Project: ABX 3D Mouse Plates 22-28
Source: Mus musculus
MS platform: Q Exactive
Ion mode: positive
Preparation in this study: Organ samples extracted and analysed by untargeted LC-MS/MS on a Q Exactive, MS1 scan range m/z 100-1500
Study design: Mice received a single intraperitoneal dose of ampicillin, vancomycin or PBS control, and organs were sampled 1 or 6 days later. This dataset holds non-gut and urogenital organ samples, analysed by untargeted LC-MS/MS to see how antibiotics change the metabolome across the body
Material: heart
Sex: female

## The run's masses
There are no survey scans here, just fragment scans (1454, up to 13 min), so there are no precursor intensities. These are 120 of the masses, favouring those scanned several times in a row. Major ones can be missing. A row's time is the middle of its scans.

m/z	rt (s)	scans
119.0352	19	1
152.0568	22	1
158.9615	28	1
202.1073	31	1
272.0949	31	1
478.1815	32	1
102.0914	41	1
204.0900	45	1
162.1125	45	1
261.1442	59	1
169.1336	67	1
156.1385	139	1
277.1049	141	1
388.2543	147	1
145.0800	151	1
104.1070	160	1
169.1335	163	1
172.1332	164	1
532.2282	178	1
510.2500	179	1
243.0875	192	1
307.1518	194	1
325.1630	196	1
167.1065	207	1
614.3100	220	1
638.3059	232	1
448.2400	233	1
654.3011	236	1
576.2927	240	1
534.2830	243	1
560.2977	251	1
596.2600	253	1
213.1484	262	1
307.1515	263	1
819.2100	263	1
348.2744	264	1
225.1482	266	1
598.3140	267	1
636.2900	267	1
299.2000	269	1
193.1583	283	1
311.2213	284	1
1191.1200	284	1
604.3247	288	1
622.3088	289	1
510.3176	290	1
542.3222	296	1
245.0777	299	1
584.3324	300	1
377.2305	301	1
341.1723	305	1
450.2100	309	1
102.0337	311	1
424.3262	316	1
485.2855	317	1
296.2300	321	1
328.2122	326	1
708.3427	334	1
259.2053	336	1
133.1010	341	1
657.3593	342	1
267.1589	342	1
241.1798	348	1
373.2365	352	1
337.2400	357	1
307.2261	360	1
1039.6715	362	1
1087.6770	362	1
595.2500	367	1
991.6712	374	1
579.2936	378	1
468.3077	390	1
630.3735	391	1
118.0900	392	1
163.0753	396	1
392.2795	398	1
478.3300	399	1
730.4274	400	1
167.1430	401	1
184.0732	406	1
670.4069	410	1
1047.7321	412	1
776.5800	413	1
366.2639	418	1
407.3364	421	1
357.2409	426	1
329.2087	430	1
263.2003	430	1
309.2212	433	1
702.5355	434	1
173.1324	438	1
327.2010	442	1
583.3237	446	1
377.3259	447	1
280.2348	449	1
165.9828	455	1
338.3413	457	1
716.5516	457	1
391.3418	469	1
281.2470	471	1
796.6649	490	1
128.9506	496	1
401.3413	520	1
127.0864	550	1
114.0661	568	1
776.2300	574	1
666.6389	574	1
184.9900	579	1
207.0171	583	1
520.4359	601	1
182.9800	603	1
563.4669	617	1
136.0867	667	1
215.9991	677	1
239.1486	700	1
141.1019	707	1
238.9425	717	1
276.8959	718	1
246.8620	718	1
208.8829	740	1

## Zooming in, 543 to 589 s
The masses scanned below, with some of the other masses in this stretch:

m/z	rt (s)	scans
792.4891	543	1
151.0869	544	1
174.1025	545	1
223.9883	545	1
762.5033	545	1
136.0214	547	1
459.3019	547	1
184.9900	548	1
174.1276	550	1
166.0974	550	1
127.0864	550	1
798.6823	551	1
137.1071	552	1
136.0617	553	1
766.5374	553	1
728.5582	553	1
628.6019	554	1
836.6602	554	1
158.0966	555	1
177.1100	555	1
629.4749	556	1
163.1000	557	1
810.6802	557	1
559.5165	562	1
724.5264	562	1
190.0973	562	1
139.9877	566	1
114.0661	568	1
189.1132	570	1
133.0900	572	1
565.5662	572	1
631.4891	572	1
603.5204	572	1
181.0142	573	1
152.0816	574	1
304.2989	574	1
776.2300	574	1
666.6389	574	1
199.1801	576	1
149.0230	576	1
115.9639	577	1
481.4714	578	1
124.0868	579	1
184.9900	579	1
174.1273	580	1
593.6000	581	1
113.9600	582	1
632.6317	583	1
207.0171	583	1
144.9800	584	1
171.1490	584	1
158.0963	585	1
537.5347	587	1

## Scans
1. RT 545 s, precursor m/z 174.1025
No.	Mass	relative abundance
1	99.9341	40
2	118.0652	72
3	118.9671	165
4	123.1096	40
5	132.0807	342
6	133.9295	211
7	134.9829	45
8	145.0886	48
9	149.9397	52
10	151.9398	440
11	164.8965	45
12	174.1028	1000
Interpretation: Low-mass fragments fit 132.0807 C9H10N+, 118.0652 C8H8N+.

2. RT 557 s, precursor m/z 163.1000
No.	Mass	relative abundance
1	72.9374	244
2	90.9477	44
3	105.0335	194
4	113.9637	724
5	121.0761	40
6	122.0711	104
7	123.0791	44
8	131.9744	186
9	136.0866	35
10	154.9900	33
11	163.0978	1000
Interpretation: Unknown.

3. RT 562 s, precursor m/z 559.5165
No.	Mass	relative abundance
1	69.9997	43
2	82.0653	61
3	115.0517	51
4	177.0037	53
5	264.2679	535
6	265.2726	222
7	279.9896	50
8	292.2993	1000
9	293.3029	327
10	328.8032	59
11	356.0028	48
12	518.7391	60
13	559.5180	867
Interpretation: Tentatively N-[2-(hexadecanoylamino)ethyl]hexadecanamide, CCCCCCCCCCCCCCCC(=O)NCCNC(=O)CCCCCCCCCCCCCCC or a related isomer (C34H68N2O2, [M+Na]+). Class: Fatty Acyls. Another ion of the same compound would help confirm this.
Fragment ions:
82.0653 C5H8N+
264.2679 C18H34N+
292.2993 C20H38N+
559.5180 C34H68N2NaO2+ (precursor)

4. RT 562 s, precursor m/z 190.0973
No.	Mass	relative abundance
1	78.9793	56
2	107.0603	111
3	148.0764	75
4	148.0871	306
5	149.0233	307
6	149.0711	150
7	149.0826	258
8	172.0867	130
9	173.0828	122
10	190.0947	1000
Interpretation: Precursor loses H2O to 172.0867, C2H2O to 148.0871. Low-mass fragments fit 172.0867 C10H10N3+, 148.0871 C8H10N3+, 107.0603 C6H7N2+.

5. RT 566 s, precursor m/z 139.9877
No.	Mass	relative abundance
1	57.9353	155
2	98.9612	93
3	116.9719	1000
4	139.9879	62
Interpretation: Likely inorganic or metal-containing ion.

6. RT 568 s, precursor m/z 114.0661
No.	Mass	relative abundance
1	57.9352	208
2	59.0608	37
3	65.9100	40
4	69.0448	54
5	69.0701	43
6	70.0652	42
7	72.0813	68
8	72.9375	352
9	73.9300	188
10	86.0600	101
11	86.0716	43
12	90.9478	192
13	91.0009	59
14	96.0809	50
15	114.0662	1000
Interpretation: The ion is C4H8N3O+.

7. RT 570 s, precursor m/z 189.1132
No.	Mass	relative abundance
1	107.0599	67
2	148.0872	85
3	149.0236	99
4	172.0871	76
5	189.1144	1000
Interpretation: The ion is C10H13N4+.
Fragment ions:
107.0599 C6H7N2+ (C4H6N2 lost)
148.0872 C8H10N3+ (C2H3N lost)
172.0871 C10H10N3+ (NH3 lost)
189.1144 C10H13N4+ (precursor)

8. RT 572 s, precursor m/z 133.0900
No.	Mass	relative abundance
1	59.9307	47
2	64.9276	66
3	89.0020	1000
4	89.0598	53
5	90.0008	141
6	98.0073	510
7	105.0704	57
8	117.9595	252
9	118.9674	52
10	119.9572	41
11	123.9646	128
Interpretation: Low-mass fragments fit 105.0704 C8H9+.

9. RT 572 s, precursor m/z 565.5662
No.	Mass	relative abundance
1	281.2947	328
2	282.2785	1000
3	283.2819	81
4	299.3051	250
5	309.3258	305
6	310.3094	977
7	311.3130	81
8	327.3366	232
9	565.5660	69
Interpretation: Likely N-[2-(hexadecanoylamino)ethyl]octadecanamide, CCCCCCCCCCCCCCCCCC(=O)NCCNC(=O)CCCCCCCCCCCCCCC or a close isomer (C36H72N2O2, [M+H]+). Class: Fatty Acyls.
Fragment ions:
281.2947 C18H37N2+
282.2785 C18H36NO+
299.3051 C18H39N2O+
309.3258 C20H41N2+
310.3094 C20H40NO+
327.3366 C20H43N2O+
565.5660 C36H73N2O2+ (precursor)

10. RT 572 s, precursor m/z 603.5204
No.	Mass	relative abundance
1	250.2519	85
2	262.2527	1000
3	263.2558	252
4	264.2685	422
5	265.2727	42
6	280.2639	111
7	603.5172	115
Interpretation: Elutes with scan 9, and the two masses fit one molecule, C36H72N2O2, as [M+H]+ there and [M+K]+ here. So this ion is probably C36H72KN2O2+.
Fragment ions:
250.2519 C17H32N+
262.2527 C18H32N+
264.2685 C18H34N+
280.2639 C18H34NO+
603.5172 C36H72KN2O2+ (precursor)

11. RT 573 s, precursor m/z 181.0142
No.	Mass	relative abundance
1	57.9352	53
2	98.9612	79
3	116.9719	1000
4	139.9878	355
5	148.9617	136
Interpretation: Likely inorganic or metal-containing ion.

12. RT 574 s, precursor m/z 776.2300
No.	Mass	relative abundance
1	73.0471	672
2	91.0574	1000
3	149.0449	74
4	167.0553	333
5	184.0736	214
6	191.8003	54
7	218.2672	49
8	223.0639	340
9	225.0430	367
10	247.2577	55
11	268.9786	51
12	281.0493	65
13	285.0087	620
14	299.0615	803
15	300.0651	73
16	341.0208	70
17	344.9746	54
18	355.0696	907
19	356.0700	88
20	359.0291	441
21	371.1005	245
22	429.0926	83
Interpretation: Likely siloxane background ion.

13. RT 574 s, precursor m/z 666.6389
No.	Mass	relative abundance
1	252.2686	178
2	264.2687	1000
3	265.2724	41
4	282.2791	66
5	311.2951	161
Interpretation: The ion is C42H84NO4+. Class: Sphingolipids.
Fragment ions:
252.2686 C17H34N+
264.2687 C18H34N+
282.2791 C18H36NO+
311.2951 C20H39O2+

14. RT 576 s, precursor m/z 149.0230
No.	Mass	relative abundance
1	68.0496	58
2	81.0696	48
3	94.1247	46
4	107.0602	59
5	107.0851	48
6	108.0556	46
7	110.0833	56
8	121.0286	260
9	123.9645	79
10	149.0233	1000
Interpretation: Ion formula probably C8H5O3+.

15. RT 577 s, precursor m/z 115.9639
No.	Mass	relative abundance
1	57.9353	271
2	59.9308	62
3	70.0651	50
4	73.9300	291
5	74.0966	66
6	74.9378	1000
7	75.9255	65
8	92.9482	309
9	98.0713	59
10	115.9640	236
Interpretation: Likely inorganic or metal-containing ion.

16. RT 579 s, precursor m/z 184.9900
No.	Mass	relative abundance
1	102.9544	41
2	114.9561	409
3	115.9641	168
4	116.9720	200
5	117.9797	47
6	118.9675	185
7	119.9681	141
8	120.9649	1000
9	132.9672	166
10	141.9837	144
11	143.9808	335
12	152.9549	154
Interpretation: Likely inorganic or metal-containing ion.

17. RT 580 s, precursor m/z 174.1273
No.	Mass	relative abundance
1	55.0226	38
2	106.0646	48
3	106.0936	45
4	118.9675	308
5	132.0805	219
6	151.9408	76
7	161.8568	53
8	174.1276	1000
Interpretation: Likely formula C12H15N ([M+H]+, ion C12H16N+).

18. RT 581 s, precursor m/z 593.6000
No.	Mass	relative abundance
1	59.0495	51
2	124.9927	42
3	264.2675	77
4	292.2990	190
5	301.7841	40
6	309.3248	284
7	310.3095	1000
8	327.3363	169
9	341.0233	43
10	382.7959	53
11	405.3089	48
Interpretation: Likely CCCCCCCCCCCCCCCCCC(=O)NCCNC(=O)CCCCCCCCCCCCCCCCC or a close isomer (C38H76N2O2, [M+H]+). Class: Fatty Acyls.
Fragment ions:
59.0495 C3H7O+
264.2675 C18H34N+
292.2990 C20H38N+
310.3095 C20H40NO+
327.3363 C20H43N2O+

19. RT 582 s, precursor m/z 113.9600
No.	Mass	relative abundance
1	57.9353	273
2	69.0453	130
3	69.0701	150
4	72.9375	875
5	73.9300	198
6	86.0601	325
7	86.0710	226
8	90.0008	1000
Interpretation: Likely inorganic or metal-containing ion. This scan alone may not settle the call.

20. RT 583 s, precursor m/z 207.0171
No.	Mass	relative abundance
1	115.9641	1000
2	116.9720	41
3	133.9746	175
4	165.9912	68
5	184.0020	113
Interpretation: Likely inorganic or metal-containing ion.

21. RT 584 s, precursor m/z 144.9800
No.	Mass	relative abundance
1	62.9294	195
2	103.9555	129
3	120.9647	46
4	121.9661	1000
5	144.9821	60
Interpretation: Likely inorganic or metal-containing ion.

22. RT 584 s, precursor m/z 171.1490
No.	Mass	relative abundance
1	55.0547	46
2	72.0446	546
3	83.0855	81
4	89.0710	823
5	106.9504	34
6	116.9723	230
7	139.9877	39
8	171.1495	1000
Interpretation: Tentatively 3-Cyclohexyl-1,1-dimethylurea, CN(C)C(=O)NC1CCCCC1 (C9H18N2O, [M+H]+).
Possible structures for C9H18N2O [M+H]+ (probability):
0.58 3-Cyclohexyl-1,1-dimethylurea, CN(C)C(=O)NC1CCCCC1
0.42 something else
Fragment ions:
55.0547 C4H7+ (C5H12N2O lost)
72.0446 C3H6NO+ (C6H13N lost)
83.0855 C6H11+ (C3H8N2O lost)
89.0710 C3H9N2O+ (C6H10 lost)
171.1495 C9H19N2O+ (precursor)

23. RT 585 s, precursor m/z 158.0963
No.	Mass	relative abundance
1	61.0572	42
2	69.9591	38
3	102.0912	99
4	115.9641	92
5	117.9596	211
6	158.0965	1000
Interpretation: Likely inorganic or metal-containing ion. This scan alone may not settle the call.

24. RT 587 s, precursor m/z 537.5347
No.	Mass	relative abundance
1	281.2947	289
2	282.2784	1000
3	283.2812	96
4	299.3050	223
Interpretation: Tentatively N-[2-(hexadecanoylamino)ethyl]hexadecanamide, CCCCCCCCCCCCCCCC(=O)NCCNC(=O)CCCCCCCCCCCCCCC or a related isomer (C34H68N2O2, [M+H]+). Class: Fatty Acyls.
Fragment ions:
281.2947 C18H37N2+
282.2784 C18H36NO+
299.3050 C18H39N2O+

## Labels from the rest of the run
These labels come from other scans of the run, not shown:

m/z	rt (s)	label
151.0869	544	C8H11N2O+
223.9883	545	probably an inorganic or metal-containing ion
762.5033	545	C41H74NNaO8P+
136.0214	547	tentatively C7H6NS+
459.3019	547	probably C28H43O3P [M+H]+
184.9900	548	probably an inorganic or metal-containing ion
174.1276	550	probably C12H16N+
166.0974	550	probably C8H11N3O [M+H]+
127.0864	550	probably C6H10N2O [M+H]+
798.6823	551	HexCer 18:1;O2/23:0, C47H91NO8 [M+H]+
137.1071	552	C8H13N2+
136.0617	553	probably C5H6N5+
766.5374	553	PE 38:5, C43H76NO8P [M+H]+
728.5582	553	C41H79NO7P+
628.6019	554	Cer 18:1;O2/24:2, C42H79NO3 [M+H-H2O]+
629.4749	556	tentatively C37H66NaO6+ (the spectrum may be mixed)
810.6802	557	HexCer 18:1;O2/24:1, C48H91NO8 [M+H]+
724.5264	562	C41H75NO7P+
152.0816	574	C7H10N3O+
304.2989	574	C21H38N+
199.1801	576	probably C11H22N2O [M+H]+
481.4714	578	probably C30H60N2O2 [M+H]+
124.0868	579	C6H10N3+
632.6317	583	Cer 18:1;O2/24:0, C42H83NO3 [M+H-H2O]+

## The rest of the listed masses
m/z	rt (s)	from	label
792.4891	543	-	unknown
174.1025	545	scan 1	unknown
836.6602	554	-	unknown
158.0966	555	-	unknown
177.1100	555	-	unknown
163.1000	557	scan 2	unknown
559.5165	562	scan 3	tentatively N-[2-(hexadecanoylamino)ethyl]hexadecanamide or an isomer, C34H68N2O2 [M+Na]+, usually a lab contaminant
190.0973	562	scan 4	unknown
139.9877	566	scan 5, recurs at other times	probably an inorganic or metal-containing ion (perhaps background, or a peak's tail)
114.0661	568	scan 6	probably C4H8N3O+
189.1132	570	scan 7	C10H13N4+
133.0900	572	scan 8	unknown
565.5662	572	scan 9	likely N-[2-(hexadecanoylamino)ethyl]octadecanamide or an isomer, C36H72N2O2 [M+H]+, usually a lab contaminant
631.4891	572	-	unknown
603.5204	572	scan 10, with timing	probably [M+K]+ of the molecule that gives 565.5662 (likely N-[2-(hexadecanoylamino)ethyl]octadecanamide or an isomer), usually a lab contaminant
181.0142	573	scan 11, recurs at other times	probably an inorganic or metal-containing ion (perhaps background, or a peak's tail)
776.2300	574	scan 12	probably a siloxane background ion
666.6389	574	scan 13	C42H84NO4+
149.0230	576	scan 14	tentatively C8H5O3+
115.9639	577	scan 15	probably an inorganic or metal-containing ion
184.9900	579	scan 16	probably an inorganic or metal-containing ion
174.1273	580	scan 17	probably C12H15N [M+H]+
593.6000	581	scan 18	likely CCCCCCCCCCCCCCCCCC(=O)NCCNC(=O)CCCCCCCCCCCCCCCCC or an isomer, C38H76N2O2 [M+H]+, usually a lab contaminant
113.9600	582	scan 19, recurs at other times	probably an inorganic or metal-containing ion (perhaps background, or a peak's tail)
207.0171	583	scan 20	probably an inorganic or metal-containing ion
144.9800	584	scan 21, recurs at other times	probably an inorganic or metal-containing ion (perhaps background, or a peak's tail)
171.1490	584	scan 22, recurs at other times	tentatively 3-Cyclohexyl-1,1-dimethylurea, C9H18N2O [M+H]+ (perhaps background, or a peak's tail)
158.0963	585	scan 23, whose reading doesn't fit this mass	unknown
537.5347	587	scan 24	tentatively N-[2-(hexadecanoylamino)ethyl]hexadecanamide or an isomer, C34H68N2O2 [M+H]+, usually a lab contaminant

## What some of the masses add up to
- At 572 s, 2 masses probably come from one molecule, likely N-[2-(hexadecanoylamino)ethyl]octadecanamide or an isomer (C36H72N2O2), usually a lab contaminant: 565.5662 [M+H]+ and 603.5204 [M+K]+.